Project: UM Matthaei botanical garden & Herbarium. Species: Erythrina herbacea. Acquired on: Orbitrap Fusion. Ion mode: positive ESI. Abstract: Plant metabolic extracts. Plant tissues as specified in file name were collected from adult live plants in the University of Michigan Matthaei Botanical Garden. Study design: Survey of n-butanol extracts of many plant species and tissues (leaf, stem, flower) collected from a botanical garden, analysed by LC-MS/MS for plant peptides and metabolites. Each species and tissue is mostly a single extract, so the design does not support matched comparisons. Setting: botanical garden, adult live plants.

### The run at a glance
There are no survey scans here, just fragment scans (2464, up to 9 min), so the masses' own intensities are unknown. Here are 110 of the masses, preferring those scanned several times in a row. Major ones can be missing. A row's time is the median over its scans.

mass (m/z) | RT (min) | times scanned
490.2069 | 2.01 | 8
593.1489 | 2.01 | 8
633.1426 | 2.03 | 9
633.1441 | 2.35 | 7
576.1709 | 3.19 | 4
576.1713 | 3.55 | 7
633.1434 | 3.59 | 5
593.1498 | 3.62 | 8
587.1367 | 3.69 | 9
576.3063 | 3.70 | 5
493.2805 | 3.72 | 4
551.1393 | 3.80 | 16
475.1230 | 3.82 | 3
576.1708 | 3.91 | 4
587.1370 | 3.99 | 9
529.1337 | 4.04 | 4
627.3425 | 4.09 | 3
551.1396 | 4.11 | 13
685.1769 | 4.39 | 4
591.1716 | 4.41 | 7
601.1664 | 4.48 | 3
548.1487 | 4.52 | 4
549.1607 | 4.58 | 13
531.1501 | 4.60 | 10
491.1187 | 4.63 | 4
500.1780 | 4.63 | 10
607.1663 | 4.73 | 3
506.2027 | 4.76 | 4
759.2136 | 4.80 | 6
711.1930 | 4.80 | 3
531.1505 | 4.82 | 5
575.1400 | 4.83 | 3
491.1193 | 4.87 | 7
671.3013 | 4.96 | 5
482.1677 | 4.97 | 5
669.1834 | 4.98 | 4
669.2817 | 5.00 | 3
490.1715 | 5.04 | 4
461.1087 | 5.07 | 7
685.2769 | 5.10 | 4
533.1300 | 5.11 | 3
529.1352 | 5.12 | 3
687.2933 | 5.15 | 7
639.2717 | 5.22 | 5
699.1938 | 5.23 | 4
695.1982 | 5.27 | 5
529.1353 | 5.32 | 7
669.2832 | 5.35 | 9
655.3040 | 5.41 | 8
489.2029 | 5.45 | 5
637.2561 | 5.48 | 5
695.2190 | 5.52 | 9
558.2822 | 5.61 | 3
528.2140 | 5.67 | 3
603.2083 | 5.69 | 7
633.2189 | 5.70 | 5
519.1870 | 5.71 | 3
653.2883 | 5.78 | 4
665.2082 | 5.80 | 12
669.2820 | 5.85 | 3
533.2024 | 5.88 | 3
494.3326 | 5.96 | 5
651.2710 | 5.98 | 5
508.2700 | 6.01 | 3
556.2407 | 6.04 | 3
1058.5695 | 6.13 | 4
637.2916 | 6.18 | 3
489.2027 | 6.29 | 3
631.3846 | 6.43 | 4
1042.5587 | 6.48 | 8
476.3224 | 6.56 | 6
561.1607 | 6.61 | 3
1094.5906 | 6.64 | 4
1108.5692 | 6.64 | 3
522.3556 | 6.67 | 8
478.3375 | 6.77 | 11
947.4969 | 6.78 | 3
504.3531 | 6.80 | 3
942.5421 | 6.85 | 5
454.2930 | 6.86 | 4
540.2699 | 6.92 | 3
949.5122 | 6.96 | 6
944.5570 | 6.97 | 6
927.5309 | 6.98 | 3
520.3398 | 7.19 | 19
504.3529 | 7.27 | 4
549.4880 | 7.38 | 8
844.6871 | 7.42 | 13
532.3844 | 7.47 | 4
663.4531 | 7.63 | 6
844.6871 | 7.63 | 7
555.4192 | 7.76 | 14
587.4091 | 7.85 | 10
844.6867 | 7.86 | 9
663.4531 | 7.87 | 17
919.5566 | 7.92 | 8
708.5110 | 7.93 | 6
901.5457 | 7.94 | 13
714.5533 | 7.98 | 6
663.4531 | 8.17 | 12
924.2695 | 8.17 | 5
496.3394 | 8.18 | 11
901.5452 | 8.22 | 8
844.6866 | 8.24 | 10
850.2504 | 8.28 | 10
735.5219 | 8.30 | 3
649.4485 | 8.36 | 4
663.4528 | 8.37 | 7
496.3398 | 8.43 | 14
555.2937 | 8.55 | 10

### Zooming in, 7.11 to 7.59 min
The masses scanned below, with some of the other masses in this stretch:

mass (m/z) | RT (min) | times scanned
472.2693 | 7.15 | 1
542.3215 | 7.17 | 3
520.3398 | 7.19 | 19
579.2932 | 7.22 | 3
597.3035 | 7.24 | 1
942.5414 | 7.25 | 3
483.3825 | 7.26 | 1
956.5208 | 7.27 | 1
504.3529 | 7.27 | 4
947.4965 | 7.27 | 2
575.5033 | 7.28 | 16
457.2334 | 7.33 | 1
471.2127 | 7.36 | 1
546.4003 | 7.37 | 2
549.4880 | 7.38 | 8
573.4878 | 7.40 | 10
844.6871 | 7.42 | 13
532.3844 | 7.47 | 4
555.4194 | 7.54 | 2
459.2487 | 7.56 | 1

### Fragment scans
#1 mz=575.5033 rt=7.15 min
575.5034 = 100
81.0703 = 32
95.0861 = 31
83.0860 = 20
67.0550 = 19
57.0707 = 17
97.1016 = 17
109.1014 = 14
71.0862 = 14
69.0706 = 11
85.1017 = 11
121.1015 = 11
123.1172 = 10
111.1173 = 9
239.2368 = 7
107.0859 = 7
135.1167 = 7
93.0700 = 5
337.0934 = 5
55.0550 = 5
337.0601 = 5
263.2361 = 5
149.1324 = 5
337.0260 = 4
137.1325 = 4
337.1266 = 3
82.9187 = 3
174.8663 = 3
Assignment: C37H67O4+; most likely C37H68O5 as [M+H-H2O]+. No structure assigned. Likely class: Glycerolipids.
Peaks:
- 55.0550 C4H7+
- 57.0707 C4H9+
- 67.0550 C5H7+
- 69.0706 C5H9+
- 71.0862 C5H11+
- 81.0703 C6H9+
- 83.0860 C6H11+
- 85.1017 C6H13+
- 93.0700 C7H9+
- 95.0861 C7H11+
- 97.1016 C7H13+
- 107.0859 C8H11+
- 109.1014 C8H13+
- 111.1173 C8H15+
- 121.1015 C9H13+
- 123.1172 C9H15+
- 135.1167 C10H15+
- 137.1325 C10H17+
- 149.1324 C11H17+
- 239.2368 C16H31O+
- 575.5034 C37H67O4+ precursor

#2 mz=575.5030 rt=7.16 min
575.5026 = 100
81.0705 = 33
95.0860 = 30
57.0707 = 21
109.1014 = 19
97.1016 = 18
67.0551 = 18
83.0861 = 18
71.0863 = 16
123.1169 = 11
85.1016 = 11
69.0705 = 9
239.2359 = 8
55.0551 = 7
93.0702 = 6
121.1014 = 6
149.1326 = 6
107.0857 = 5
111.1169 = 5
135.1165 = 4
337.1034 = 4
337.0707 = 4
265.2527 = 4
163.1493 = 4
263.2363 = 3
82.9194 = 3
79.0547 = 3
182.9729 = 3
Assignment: C37H67O4+; most likely C37H68O5 as [M+H-H2O]+. No structure assigned. Likely class: Glycerolipids.
Peaks:
- 55.0551 C4H7+
- 57.0707 C4H9+
- 67.0551 C5H7+
- 69.0705 C5H9+
- 71.0863 C5H11+
- 79.0547 C6H7+
- 81.0705 C6H9+
- 83.0861 C6H11+
- 85.1016 C6H13+
- 93.0702 C7H9+
- 95.0860 C7H11+
- 97.1016 C7H13+
- 107.0857 C8H11+
- 109.1014 C8H13+
- 111.1169 C8H15+
- 121.1014 C9H13+
- 123.1169 C9H15+
- 135.1165 C10H15+
- 149.1326 C11H17+
- 263.2363 C18H31O+
- 265.2527 C18H33O+
- 575.5026 C37H67O4+ precursor

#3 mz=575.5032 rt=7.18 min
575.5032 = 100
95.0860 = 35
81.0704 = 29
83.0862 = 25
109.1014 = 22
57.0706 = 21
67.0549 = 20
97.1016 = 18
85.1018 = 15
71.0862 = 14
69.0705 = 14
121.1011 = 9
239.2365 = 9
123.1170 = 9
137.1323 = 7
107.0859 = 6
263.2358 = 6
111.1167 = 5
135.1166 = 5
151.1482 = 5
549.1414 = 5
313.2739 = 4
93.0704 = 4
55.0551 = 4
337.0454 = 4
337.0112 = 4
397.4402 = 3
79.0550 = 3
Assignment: C37H67O4+; most likely C37H68O5 as [M+H-H2O]+. No structure assigned.
Peaks:
- 55.0551 C4H7+
- 57.0706 C4H9+
- 67.0549 C5H7+
- 69.0705 C5H9+
- 71.0862 C5H11+
- 79.0550 C6H7+
- 81.0704 C6H9+
- 83.0862 C6H11+
- 85.1018 C6H13+
- 93.0704 C7H9+
- 95.0860 C7H11+
- 97.1016 C7H13+
- 107.0859 C8H11+
- 109.1014 C8H13+
- 111.1167 C8H15+
- 121.1011 C9H13+
- 123.1170 C9H15+
- 135.1166 C10H15+
- 137.1323 C10H17+
- 151.1482 C11H19+
- 239.2365 C16H31O+
- 313.2739 C19H37O3+
- 397.4402 C27H57O+
- 575.5032 C37H67O4+ precursor

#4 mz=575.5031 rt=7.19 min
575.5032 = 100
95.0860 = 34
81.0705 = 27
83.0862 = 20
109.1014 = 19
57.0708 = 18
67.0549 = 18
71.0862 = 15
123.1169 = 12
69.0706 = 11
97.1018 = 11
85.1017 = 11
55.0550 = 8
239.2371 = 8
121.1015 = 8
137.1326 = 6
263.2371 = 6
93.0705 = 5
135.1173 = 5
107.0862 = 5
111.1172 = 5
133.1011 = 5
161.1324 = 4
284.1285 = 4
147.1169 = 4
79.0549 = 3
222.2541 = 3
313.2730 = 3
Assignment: C37H67O4+; most likely C37H68O5 as [M+H-H2O]+. No structure assigned.
Peaks:
- 55.0550 C4H7+
- 57.0708 C4H9+
- 67.0549 C5H7+
- 69.0706 C5H9+
- 71.0862 C5H11+
- 79.0549 C6H7+
- 81.0705 C6H9+
- 83.0862 C6H11+
- 85.1017 C6H13+
- 93.0705 C7H9+
- 95.0860 C7H11+
- 97.1018 C7H13+
- 107.0862 C8H11+
- 109.1014 C8H13+
- 111.1172 C8H15+
- 121.1015 C9H13+
- 123.1169 C9H15+
- 133.1011 C10H13+
- 135.1173 C10H15+
- 137.1326 C10H17+
- 147.1169 C11H15+
- 161.1324 C12H17+
- 239.2371 C16H31O+
- 263.2371 C18H31O+
- 575.5032 C37H67O4+ precursor

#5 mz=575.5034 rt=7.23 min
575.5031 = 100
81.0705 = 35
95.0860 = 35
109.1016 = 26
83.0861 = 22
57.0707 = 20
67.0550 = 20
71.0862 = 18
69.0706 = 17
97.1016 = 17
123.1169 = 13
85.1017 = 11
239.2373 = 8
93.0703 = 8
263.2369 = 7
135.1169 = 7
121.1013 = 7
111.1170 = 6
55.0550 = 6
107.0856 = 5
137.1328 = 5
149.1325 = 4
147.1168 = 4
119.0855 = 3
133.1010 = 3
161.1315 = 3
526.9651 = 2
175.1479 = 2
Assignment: C37H67O4+; most likely C37H68O5 as [M+H-H2O]+. No structure assigned.
Peaks:
- 55.0550 C4H7+
- 57.0707 C4H9+
- 67.0550 C5H7+
- 69.0706 C5H9+
- 71.0862 C5H11+
- 81.0705 C6H9+
- 83.0861 C6H11+
- 85.1017 C6H13+
- 93.0703 C7H9+
- 95.0860 C7H11+
- 97.1016 C7H13+
- 107.0856 C8H11+
- 109.1016 C8H13+
- 111.1170 C8H15+
- 119.0855 C9H11+
- 121.1013 C9H13+
- 123.1169 C9H15+
- 133.1010 C10H13+
- 135.1169 C10H15+
- 137.1328 C10H17+
- 147.1168 C11H15+
- 149.1325 C11H17+
- 175.1479 C13H19+
- 239.2373 C16H31O+
- 263.2369 C18H31O+
- 575.5031 C37H67O4+ precursor

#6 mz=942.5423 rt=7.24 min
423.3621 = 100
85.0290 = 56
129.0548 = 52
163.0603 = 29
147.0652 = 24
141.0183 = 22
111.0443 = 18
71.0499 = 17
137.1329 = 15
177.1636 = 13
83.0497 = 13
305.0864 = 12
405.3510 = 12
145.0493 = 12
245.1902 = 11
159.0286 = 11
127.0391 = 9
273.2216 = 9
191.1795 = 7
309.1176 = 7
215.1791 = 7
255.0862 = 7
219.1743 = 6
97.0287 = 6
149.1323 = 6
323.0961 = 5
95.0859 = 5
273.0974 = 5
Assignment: Tentatively CC1OC(OC2C(OC3C(OC4CCC5(C)C(CCC6(C)C5CC=C5C7CC(C)(C)CC(=O)C7(C)CCC56C)C4(C)C)OC(C(=O)O)C(O)C3O)OC(CO)C(O)C2O)C(O)C(O)C1O or a related isomer (C48H76O17, [M+NH4]+). Likely class: Organooxygen compounds.
Possible structures for C48H76O17 [M+NH4]+ (probability):
- CC1OC(OC2C(OC3C(OC4CCC5(C)C(CCC6(C)C5CC=C5C7CC(C)(C)CC(=O)C7(C)CCC56C)C4(C)C)OC(C(=O)O)C(O)C3O)OC(CO)C(O)C2O)C(O)C(O)C1O: 0.35
- not listed: 0.65
Peaks:
- 71.0499 C4H7O+
- 83.0497 C5H7O+
- 85.0290 C4H5O2+
- 95.0859 C7H11+
- 97.0287 C5H5O2+
- 111.0443 C6H7O2+
- 127.0391 C6H7O3+
- 129.0548 C6H9O3+
- 137.1329 C10H17+
- 141.0183 C6H5O4+
- 145.0493 C6H9O4+
- 147.0652 C6H11O4+
- 149.1323 C11H17+
- 159.0286 C6H7O5+
- 163.0603 C6H11O5+
- 177.1636 C13H21+
- 191.1795 C14H23+
- 215.1791 C16H23+
- 219.1743 C15H23O+
- 245.1902 C17H25O+
- 255.0862 C12H15O6+
- 273.0974 C12H17O7+
- 273.2216 C19H29O+
- 305.0864 C12H17O9+
- 309.1176 C12H21O9+
- 405.3510 C30H45+
- 423.3621 C30H47O+

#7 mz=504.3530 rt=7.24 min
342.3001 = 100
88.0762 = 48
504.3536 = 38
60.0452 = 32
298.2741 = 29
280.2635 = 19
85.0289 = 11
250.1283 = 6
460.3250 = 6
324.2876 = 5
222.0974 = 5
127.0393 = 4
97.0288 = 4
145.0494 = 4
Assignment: Tentative composition C26H50NO8+. This spectrum alone may not be enough to confirm it.
Peaks:
- 85.0289 C4H5O2+
- 127.0393 C6H7O3+
- 222.0974 C8H16NO6+
- 250.1283 C10H20NO6+
- 280.2635 C18H34NO+
- 298.2741 C18H36NO2+
- 342.3001 C20H40NO3+
- 504.3536 C26H50NO8+ precursor

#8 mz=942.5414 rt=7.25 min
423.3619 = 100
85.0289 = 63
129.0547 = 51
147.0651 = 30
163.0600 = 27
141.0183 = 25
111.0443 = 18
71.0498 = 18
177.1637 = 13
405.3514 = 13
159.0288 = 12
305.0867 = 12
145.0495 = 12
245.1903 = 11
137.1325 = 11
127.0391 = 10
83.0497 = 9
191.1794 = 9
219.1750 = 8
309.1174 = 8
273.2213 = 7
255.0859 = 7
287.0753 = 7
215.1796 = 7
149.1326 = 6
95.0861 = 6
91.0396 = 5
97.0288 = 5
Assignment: Tentatively CC1OC(OC2C(OC3C(OC4CCC5(C)C(CCC6(C)C5CC=C5C7CC(C)(C)CC(=O)C7(C)CCC56C)C4(C)C)OC(C(=O)O)C(O)C3O)OC(CO)C(O)C2O)C(O)C(O)C1O or a related isomer (C48H76O17, [M+NH4]+). Likely class: Organooxygen compounds.
Possible structures for C48H76O17 [M+NH4]+ (probability):
- CC1OC(OC2C(OC3C(OC4CCC5(C)C(CCC6(C)C5CC=C5C7CC(C)(C)CC(=O)C7(C)CCC56C)C4(C)C)OC(C(=O)O)C(O)C3O)OC(CO)C(O)C2O)C(O)C(O)C1O: 0.35
- not listed: 0.65
Peaks:
- 71.0498 C4H7O+
- 83.0497 C5H7O+
- 85.0289 C4H5O2+
- 91.0396 C3H7O3+
- 95.0861 C7H11+
- 97.0288 C5H5O2+
- 111.0443 C6H7O2+
- 127.0391 C6H7O3+
- 129.0547 C6H9O3+
- 137.1325 C10H17+
- 141.0183 C6H5O4+
- 145.0495 C6H9O4+
- 147.0651 C6H11O4+
- 149.1326 C11H17+
- 159.0288 C6H7O5+
- 163.0600 C6H11O5+
- 177.1637 C13H21+
- 191.1794 C14H23+
- 215.1796 C16H23+
- 219.1750 C15H23O+
- 245.1903 C17H25O+
- 255.0859 C12H15O6+
- 273.2213 C19H29O+
- 305.0867 C12H17O9+
- 309.1174 C12H21O9+
- 405.3514 C30H45+
- 423.3619 C30H47O+

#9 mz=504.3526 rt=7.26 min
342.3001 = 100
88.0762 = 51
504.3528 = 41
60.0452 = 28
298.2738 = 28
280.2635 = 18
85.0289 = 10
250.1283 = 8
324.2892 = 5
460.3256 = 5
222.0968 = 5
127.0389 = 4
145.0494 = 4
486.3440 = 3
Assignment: Tentative composition C26H50NO8+. This spectrum alone may not be enough to confirm it.
Peaks:
- 85.0289 C4H5O2+
- 127.0389 C6H7O3+
- 222.0968 C8H16NO6+
- 250.1283 C10H20NO6+
- 280.2635 C18H34NO+
- 298.2738 C18H36NO2+
- 324.2892 C20H38NO2+
- 342.3001 C20H40NO3+
- 504.3528 C26H50NO8+ precursor

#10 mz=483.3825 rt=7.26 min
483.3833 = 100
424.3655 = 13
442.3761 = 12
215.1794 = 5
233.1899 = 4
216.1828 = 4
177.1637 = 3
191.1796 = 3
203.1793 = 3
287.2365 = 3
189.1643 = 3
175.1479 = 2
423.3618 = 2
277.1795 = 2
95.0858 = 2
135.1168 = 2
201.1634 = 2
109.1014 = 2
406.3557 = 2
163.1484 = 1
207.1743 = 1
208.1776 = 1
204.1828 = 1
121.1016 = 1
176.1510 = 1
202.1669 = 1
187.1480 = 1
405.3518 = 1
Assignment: Tentative composition C32H51O3+.
Possible structures for C32H50O3 [M+H]+ (probability):
- C=C(C)C1CCC2(COC(C)=O)CCC3(C)C(CCC4C5(C)CCC(=O)C(C)(C)C5CCC43C)C12: 0.09
- C=C(C)C1CCC2(COC(C)=O)CCC3(C)C(=CCC4C5(C)CCC(O)C(C)(C)C5CCC43C)C12: 0.06
- CC(=CC=O)C1CCC2(C)CCC3(C)C(CCC4C5(C)CCC(OC=O)C(C)(C)C5CCC43C)C12: 0.05
- not listed: 0.80
Peaks:
- 95.0858 C7H11+
- 109.1014 C8H13+
- 121.1016 C9H13+
- 135.1168 C10H15+
- 163.1484 C12H19+
- 175.1479 C13H19+
- 177.1637 C13H21+
- 187.1480 C14H19+
- 189.1643 C14H21+
- 191.1796 C14H23+
- 201.1634 C15H21+
- 203.1793 C15H23+
- 207.1743 C14H23O+
- 215.1794 C16H23+
- 233.1899 C16H25O+
- 277.1795 C17H25O3+
- 287.2365 C20H31O+
- 405.3518 C30H45+ (C2H6O3 lost)
- 423.3618 C30H47O+ (C2H4O2 lost)
- 483.3833 C32H51O3+ precursor

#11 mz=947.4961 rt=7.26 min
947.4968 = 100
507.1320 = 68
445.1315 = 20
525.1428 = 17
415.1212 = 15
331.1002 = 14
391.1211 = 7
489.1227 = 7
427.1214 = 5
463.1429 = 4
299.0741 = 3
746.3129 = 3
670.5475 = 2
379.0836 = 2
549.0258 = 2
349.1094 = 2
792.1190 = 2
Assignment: Appears at about the same time as scan 6, and together they fit one molecule, C48H76O17, as [M+NH4]+ there and [M+Na]+ here. The ion is then C48H76NaO17+.
Possible structures for C48H76O17 [M+Na]+ (probability):
- CC1OC(OC2C(OC3C(OC4CCC5(C)C(CCC6(C)C5CC=C5C7CC(C)(C)CC(=O)C7(C)CCC56C)C4(C)C)OC(C(=O)O)C(O)C3O)OC(CO)C(O)C2O)C(O)C(O)C1O: 0.47
- not listed: 0.53
Peaks:
- 299.0741 C11H16NaO8+
- 331.1002 C12H20NaO9+
- 391.1211 C14H24NaO11+
- 415.1212 C16H24NaO11+
- 427.1214 C17H24NaO11+
- 445.1315 C17H26NaO12+
- 463.1429 C17H28NaO13+
- 489.1227 C18H26NaO14+
- 507.1320 C18H28NaO15+
- 525.1428 C18H30NaO16+
- 947.4968 C48H76NaO17+ precursor

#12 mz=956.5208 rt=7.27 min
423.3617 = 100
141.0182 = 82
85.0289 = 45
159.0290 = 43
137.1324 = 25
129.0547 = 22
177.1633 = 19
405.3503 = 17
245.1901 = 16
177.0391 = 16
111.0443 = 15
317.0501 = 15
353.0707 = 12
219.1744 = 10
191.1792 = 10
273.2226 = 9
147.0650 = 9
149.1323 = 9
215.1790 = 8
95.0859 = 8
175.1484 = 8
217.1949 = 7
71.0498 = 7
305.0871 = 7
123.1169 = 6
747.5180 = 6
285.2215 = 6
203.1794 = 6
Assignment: Tentatively CC1OC(OC2C(OC3C(OC4CCC5(C)C(CCC6(C)C5C=CC5=C7CC(C)(C)CC(O)C7(C)CCC56C)C4(C)C)OC(C(=O)O)C(O)C3O)OC(C(=O)O)C(O)C2O)C(O)C(O)C1O or a related isomer (C48H74O18, [M+NH4]+). Likely class: Prenol lipids.
Possible structures for C48H74O18 [M+NH4]+ (probability):
- CC1OC(OC2C(OC3C(OC4CCC5(C)C(CCC6(C)C5C=CC5=C7CC(C)(C)CC(O)C7(C)CCC56C)C4(C)C)OC(C(=O)O)C(O)C3O)OC(C(=O)O)C(O)C2O)C(O)C(O)C1O: 0.14
- CC1OC(OC2C(OC3C(OC4CCC5(C)C(CCC6(C)C5C=CC5=C7CC(C)(C)C(O)CC7(C)CCC56C)C4(C)C)OC(C(=O)O)C(O)C3O)OC(C(=O)O)C(O)C2O)C(O)C(O)C1O: 0.07
- not listed: 0.79
Peaks:
- 71.0498 C4H7O+
- 85.0289 C4H5O2+
- 95.0859 C7H11+
- 111.0443 C6H7O2+
- 123.1169 C9H15+
- 129.0547 C6H9O3+
- 137.1324 C10H17+
- 141.0182 C6H5O4+
- 147.0650 C6H11O4+
- 149.1323 C11H17+
- 159.0290 C6H7O5+
- 175.1484 C13H19+
- 177.0391 C6H9O6+
- 177.1633 C13H21+
- 191.1792 C14H23+
- 203.1794 C15H23+
- 215.1790 C16H23+
- 217.1949 C16H25+
- 219.1744 C15H23O+
- 245.1901 C17H25O+
- 285.2215 C20H29O+
- 305.0871 C12H17O9+
- 317.0501 C12H13O10+
- 423.3617 C30H47O+
- 747.5180 C47H71O7+

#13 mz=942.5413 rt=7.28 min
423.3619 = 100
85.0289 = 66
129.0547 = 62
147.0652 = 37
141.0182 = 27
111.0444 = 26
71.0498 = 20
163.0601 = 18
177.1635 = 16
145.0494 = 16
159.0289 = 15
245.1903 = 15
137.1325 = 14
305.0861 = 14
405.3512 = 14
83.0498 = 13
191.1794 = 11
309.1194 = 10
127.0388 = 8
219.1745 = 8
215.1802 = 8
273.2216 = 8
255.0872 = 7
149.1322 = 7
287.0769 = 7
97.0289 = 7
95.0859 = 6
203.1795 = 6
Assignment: Tentatively CC1OC(OC2C(OC3C(OC4CCC5(C)C(CCC6(C)C5CC=C5C7CC(C)(C)CC(=O)C7(C)CCC56C)C4(C)C)OC(C(=O)O)C(O)C3O)OC(CO)C(O)C2O)C(O)C(O)C1O or a related isomer (C48H76O17, [M+NH4]+). Likely class: Organooxygen compounds.
Possible structures for C48H76O17 [M+NH4]+ (probability):
- CC1OC(OC2C(OC3C(OC4CCC5(C)C(CCC6(C)C5CC=C5C7CC(C)(C)CC(=O)C7(C)CCC56C)C4(C)C)OC(C(=O)O)C(O)C3O)OC(CO)C(O)C2O)C(O)C(O)C1O: 0.35
- not listed: 0.65
Peaks:
- 71.0498 C4H7O+
- 83.0498 C5H7O+
- 85.0289 C4H5O2+
- 95.0859 C7H11+
- 97.0289 C5H5O2+
- 111.0444 C6H7O2+
- 127.0388 C6H7O3+
- 129.0547 C6H9O3+
- 137.1325 C10H17+
- 141.0182 C6H5O4+
- 145.0494 C6H9O4+
- 147.0652 C6H11O4+
- 149.1322 C11H17+
- 159.0289 C6H7O5+
- 163.0601 C6H11O5+
- 177.1635 C13H21+
- 191.1794 C14H23+
- 203.1795 C15H23+
- 215.1802 C16H23+
- 219.1745 C15H23O+
- 245.1903 C17H25O+
- 255.0872 C12H15O6+
- 273.2216 C19H29O+
- 287.0769 C12H15O8+
- 305.0861 C12H17O9+
- 405.3512 C30H45+
- 423.3619 C30H47O+

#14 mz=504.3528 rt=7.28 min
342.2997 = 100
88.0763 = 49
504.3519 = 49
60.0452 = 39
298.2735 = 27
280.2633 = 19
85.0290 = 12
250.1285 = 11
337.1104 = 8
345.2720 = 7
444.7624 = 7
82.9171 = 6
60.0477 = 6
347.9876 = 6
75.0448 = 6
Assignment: Precursor loses C6H10O5 to 342.2997. Low-mass fragments fit 85.0290 C4H5O2+.

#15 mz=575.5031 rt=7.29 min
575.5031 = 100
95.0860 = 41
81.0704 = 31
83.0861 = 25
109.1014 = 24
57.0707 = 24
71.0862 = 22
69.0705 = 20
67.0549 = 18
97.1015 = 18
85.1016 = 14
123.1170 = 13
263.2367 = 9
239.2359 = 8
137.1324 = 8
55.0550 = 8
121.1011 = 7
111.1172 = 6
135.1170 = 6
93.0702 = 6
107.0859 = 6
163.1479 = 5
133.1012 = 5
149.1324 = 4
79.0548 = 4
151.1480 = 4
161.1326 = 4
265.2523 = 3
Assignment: C37H67O4+; most likely C37H68O5 as [M+H-H2O]+. No structure assigned.
Peaks:
- 55.0550 C4H7+
- 57.0707 C4H9+
- 67.0549 C5H7+
- 69.0705 C5H9+
- 71.0862 C5H11+
- 79.0548 C6H7+
- 81.0704 C6H9+
- 83.0861 C6H11+
- 85.1016 C6H13+
- 93.0702 C7H9+
- 95.0860 C7H11+
- 97.1015 C7H13+
- 107.0859 C8H11+
- 109.1014 C8H13+
- 111.1172 C8H15+
- 121.1011 C9H13+
- 123.1170 C9H15+
- 133.1012 C10H13+
- 135.1170 C10H15+
- 137.1324 C10H17+
- 149.1324 C11H17+
- 151.1480 C11H19+
- 161.1326 C12H17+
- 163.1479 C12H19+
- 263.2367 C18H31O+
- 265.2523 C18H33O+
- 575.5031 C37H67O4+ precursor

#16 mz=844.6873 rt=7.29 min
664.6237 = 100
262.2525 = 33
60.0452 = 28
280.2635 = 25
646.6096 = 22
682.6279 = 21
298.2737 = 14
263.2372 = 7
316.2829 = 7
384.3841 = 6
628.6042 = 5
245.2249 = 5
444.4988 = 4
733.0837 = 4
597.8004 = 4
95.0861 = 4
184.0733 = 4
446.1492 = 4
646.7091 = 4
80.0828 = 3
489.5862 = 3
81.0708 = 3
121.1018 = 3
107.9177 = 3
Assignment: A weak lead: HexCer 42:1;O4, C48H93NO10, [M+H]+.
Peaks:
- 60.0452 C2H6NO+
- 95.0861 C7H11+
- 262.2525 C18H32N+
- 263.2372 C18H31O+
- 280.2635 C18H34NO+
- 298.2737 C18H36NO2+
- 384.3841 C24H50NO2+
- 664.6237 C42H82NO4+
- 682.6279 C46H82O3+•

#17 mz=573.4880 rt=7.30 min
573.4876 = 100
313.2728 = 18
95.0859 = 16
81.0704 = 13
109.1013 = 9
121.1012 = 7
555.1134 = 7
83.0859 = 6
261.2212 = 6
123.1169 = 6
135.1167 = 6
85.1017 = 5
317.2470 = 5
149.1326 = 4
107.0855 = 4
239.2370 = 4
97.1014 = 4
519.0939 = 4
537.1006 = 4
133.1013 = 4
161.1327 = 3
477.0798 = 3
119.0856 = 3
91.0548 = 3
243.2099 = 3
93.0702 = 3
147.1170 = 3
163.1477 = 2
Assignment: Tentative composition C37H65O4+.
Peaks:
- 81.0704 C6H9+
- 83.0859 C6H11+
- 85.1017 C6H13+
- 91.0548 C7H7+
- 93.0702 C7H9+
- 95.0859 C7H11+
- 97.1014 C7H13+
- 107.0855 C8H11+
- 109.1013 C8H13+
- 119.0856 C9H11+
- 121.1012 C9H13+
- 123.1169 C9H15+
- 133.1013 C10H13+
- 135.1167 C10H15+
- 147.1170 C11H15+
- 149.1326 C11H17+
- 161.1327 C12H17+
- 163.1477 C12H19+
- 239.2370 C16H31O+
- 261.2212 C18H29O+
- 317.2470 C21H33O2+
- 573.4876 C37H65O4+ precursor

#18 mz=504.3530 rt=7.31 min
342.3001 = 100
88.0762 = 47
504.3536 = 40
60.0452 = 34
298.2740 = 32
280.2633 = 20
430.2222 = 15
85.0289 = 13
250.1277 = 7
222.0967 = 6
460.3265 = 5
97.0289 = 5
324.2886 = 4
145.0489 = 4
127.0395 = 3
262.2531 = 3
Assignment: Tentative composition C26H50NO8+. This spectrum alone may not be enough to confirm it.
Peaks:
- 85.0289 C4H5O2+
- 97.0289 C5H5O2+
- 145.0489 C6H9O4+
- 222.0967 C8H16NO6+
- 280.2633 C18H34NO+
- 298.2740 C18H36NO2+
- 342.3001 C20H40NO3+
- 460.3265 C24H46NO7+ (C2H4O lost)
- 504.3536 C26H50NO8+ precursor

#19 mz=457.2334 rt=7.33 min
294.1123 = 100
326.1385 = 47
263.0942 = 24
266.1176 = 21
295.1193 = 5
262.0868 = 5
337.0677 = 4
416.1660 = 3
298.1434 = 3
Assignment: Tentative composition C25H33N2O6+.
Peaks:
- 263.0942 C17H13NO2+•
- 266.1176 C17H16NO2+
- 294.1123 C18H16NO3+
- 326.1385 C19H20NO4+

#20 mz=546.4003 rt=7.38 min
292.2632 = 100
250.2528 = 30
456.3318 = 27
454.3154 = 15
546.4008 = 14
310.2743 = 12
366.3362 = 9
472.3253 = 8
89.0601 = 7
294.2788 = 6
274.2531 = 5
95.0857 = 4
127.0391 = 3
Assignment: The ion is C29H56NO8+. Likely class: Phenol ethers. A better scan would help confirm this.
Peaks:
- 250.2528 C17H32N+
- 274.2531 C19H32N+
- 292.2632 C19H34NO+
- 294.2788 C19H36NO+
- 310.2743 C19H36NO2+
- 366.3362 C23H44NO2+
- 456.3318 C25H46NO6+ (C4H10O2 lost)
- 546.4008 C29H56NO8+ precursor

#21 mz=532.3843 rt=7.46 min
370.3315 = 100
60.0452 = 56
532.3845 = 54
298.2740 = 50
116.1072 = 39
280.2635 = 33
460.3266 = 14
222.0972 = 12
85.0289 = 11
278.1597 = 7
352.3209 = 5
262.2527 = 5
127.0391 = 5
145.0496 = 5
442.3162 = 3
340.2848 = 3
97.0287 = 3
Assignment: Tentative composition C28H54NO8+.
Peaks:
- 60.0452 C2H6NO+
- 85.0289 C4H5O2+
- 116.1072 C6H14NO+
- 127.0391 C6H7O3+
- 145.0496 C6H9O4+
- 222.0972 C8H16NO6+
- 262.2527 C18H32N+
- 278.1597 C12H24NO6+
- 280.2635 C18H34NO+
- 298.2740 C18H36NO2+
- 352.3209 C22H42NO2+
- 370.3315 C22H44NO3+
- 460.3266 C24H46NO7+ (C4H8O lost)
- 532.3845 C28H54NO8+ precursor

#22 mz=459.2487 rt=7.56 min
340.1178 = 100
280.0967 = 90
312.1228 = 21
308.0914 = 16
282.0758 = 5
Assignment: Tentative composition C23H40O7P+. Another ion of the same compound would help confirm this. Some main peaks are unassigned, so the spectrum may be mixed.

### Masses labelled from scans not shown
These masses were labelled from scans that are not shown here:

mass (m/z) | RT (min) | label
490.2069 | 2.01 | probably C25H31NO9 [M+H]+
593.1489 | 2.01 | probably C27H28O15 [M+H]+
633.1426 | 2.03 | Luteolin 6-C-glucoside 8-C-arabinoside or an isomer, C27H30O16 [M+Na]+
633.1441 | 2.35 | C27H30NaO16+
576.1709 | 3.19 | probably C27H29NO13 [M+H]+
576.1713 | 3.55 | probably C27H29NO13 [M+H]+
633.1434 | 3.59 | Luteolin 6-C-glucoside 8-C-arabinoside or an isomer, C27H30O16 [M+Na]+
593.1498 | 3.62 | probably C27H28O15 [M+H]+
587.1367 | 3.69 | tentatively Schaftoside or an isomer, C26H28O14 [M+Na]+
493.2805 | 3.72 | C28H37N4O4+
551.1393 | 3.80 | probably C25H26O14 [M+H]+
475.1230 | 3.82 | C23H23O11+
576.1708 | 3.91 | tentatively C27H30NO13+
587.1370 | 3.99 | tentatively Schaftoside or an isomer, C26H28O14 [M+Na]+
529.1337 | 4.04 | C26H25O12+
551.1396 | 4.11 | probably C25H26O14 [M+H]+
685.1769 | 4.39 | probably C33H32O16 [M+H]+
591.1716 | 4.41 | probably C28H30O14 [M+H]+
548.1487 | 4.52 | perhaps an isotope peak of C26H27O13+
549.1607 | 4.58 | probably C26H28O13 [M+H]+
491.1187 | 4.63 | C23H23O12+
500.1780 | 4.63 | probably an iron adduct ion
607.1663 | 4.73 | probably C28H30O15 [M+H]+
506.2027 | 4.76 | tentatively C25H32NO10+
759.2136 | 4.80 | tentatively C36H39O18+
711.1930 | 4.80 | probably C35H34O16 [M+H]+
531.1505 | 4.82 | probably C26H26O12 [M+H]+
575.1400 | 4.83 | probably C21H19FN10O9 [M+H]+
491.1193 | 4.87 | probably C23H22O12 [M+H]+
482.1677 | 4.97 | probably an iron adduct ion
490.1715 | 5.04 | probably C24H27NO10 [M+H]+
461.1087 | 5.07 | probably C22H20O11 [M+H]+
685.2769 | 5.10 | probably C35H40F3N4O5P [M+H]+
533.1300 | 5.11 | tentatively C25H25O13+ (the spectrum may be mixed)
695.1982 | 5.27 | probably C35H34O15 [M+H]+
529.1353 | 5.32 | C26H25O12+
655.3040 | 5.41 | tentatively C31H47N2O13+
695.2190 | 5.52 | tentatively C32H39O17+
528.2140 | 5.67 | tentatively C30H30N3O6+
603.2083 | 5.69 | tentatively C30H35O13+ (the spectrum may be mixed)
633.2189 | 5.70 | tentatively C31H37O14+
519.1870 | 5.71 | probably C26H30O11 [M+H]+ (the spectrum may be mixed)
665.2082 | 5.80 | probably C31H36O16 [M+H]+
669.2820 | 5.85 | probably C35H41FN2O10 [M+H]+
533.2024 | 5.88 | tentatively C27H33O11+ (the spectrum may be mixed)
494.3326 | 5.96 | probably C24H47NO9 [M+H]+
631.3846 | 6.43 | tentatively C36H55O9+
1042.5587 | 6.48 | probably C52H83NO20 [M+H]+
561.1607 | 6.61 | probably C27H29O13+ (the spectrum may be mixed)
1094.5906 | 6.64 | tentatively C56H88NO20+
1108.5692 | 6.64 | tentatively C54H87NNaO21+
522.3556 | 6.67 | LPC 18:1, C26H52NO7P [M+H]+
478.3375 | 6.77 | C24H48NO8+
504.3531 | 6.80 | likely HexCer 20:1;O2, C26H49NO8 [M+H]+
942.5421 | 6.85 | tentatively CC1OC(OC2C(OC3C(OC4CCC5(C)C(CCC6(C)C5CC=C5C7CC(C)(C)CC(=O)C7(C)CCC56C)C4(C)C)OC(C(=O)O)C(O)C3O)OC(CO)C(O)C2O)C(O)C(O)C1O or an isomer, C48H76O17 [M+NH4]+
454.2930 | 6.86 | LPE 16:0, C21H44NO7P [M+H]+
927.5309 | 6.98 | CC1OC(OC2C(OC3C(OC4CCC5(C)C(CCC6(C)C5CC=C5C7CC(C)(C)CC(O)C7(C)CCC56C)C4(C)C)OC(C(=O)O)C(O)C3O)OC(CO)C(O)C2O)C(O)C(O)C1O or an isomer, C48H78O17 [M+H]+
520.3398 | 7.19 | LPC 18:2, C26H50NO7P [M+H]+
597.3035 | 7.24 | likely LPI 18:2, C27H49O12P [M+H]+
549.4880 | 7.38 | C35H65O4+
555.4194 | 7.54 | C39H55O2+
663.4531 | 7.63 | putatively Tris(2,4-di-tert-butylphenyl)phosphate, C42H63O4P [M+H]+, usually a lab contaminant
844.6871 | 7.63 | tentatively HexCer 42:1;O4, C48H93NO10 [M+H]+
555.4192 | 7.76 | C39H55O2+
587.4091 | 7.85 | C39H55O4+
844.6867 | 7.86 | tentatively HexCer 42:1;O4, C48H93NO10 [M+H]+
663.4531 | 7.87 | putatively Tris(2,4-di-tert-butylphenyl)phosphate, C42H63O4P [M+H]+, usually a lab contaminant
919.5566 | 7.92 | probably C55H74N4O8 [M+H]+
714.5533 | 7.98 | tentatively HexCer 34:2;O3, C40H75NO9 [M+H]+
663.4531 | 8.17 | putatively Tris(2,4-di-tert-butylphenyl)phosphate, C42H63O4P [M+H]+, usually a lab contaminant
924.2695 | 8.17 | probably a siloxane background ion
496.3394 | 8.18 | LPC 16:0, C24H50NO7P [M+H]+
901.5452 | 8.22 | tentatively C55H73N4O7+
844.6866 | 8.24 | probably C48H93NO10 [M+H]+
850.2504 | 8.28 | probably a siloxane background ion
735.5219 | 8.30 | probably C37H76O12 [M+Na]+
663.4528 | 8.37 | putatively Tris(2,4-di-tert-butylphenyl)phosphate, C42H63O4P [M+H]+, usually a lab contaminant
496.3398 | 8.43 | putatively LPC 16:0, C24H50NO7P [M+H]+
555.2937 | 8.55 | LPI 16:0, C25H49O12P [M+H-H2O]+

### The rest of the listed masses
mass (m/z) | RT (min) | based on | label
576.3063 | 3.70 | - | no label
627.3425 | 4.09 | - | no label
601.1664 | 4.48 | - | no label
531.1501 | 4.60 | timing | probably [M+H-H2O]+ of the molecule that gives 549.1607 (C26H28O13)
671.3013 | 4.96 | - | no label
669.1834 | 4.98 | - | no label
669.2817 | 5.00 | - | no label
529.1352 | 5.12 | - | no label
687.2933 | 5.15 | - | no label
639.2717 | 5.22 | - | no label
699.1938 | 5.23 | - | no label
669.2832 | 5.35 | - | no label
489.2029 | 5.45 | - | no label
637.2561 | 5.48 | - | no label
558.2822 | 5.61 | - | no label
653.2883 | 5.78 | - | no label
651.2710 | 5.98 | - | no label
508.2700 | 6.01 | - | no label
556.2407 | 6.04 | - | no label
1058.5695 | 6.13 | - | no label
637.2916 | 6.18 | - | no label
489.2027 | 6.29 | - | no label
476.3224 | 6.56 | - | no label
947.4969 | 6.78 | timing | probably [M+Na]+ of the molecule that gives 942.5421 (C48H76O17)
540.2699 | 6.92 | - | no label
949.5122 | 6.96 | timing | probably [M+Na]+ of the molecule that gives 927.5309 (C48H78O17)
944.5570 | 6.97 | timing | probably [M+NH4]+ of the molecule that gives 927.5309 (C48H78O17)
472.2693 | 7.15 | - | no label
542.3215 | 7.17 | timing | probably [M+Na]+ of the molecule that gives 520.3398 (LPC 18:2)
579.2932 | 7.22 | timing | probably [M+H-H2O]+ of the molecule that gives 597.3035 (likely LPI 18:2)
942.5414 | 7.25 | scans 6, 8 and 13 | tentatively CC1OC(OC2C(OC3C(OC4CCC5(C)C(CCC6(C)C5CC=C5C7CC(C)(C)CC(=O)C7(C)CCC56C)C4(C)C)OC(C(=O)O)C(O)C3O)OC(CO)C(O)C2O)C(O)C(O)C1O or an isomer, C48H76O17 [M+NH4]+
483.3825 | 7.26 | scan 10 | tentatively C32H51O3+
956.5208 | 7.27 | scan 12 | tentatively CC1OC(OC2C(OC3C(OC4CCC5(C)C(CCC6(C)C5C=CC5=C7CC(C)(C)CC(O)C7(C)CCC56C)C4(C)C)OC(C(=O)O)C(O)C3O)OC(C(=O)O)C(O)C2O)C(O)C(O)C1O or an isomer, C48H74O18 [M+NH4]+
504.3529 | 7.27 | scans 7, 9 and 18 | tentatively C26H50NO8+
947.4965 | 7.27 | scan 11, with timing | probably [M+Na]+ of the molecule that gives 942.5414 (C48H76O17)
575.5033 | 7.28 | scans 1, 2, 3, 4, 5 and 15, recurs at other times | probably C37H68O5 [M+H-H2O]+ (perhaps background, or a peak's tail)
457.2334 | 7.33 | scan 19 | tentatively C25H33N2O6+
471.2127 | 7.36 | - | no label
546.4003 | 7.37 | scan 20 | probably C29H56NO8+
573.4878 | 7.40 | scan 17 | tentatively C37H65O4+
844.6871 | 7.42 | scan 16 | tentatively HexCer 42:1;O4, C48H93NO10 [M+H]+
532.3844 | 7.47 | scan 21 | tentatively C28H54NO8+
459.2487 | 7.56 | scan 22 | tentatively C23H40O7P+ (the spectrum may be mixed)
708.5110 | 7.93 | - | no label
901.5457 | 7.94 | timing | probably [M+H-H2O]+ of the molecule that gives 919.5566 (C55H74N4O8)
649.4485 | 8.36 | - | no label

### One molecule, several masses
- At 4.58 min, 2 masses probably come from one molecule, C26H28O13: 549.1607 [M+H]+ and 531.1501 [M+H-H2O]+.
- At 6.85 min, 2 masses probably come from one molecule, tentatively CC1OC(OC2C(OC3C(OC4CCC5(C)C(CCC6(C)C5CC=C5C7CC(C)(C)CC(=O)C7(C)CCC56C)C4(C)C)OC(C(=O)O)C(O)C3O)OC(CO)C(O)C2O)C(O)C(O)C1O or an isomer (C48H76O17): 942.5421 [M+NH4]+ and 947.4969 [M+Na]+.
- At 6.98 min, 3 masses probably come from one molecule, CC1OC(OC2C(OC3C(OC4CCC5(C)C(CCC6(C)C5CC=C5C7CC(C)(C)CC(O)C7(C)CCC56C)C4(C)C)OC(C(=O)O)C(O)C3O)OC(CO)C(O)C2O)C(O)C(O)C1O or an isomer (C48H78O17): 927.5309 [M+H]+, 949.5122 [M+Na]+ and 944.5570 [M+NH4]+.
- At 7.19 min, 2 masses probably come from one molecule, LPC 18:2 (C26H50NO7P): 520.3398 [M+H]+ and 542.3215 [M+Na]+.
- At 7.24 min, 2 masses probably come from one molecule, likely LPI 18:2 (C27H49O12P): 597.3035 [M+H]+ and 579.2932 [M+H-H2O]+.
- At 7.25 min, 2 masses probably come from one molecule, tentatively CC1OC(OC2C(OC3C(OC4CCC5(C)C(CCC6(C)C5CC=C5C7CC(C)(C)CC(=O)C7(C)CCC56C)C4(C)C)OC(C(=O)O)C(O)C3O)OC(CO)C(O)C2O)C(O)C(O)C1O or an isomer (C48H76O17): 942.5414 [M+NH4]+ and 947.4965 [M+Na]+.
- At 7.92 min, 2 masses probably come from one molecule, C55H74N4O8: 919.5566 [M+H]+ and 901.5457 [M+H-H2O]+.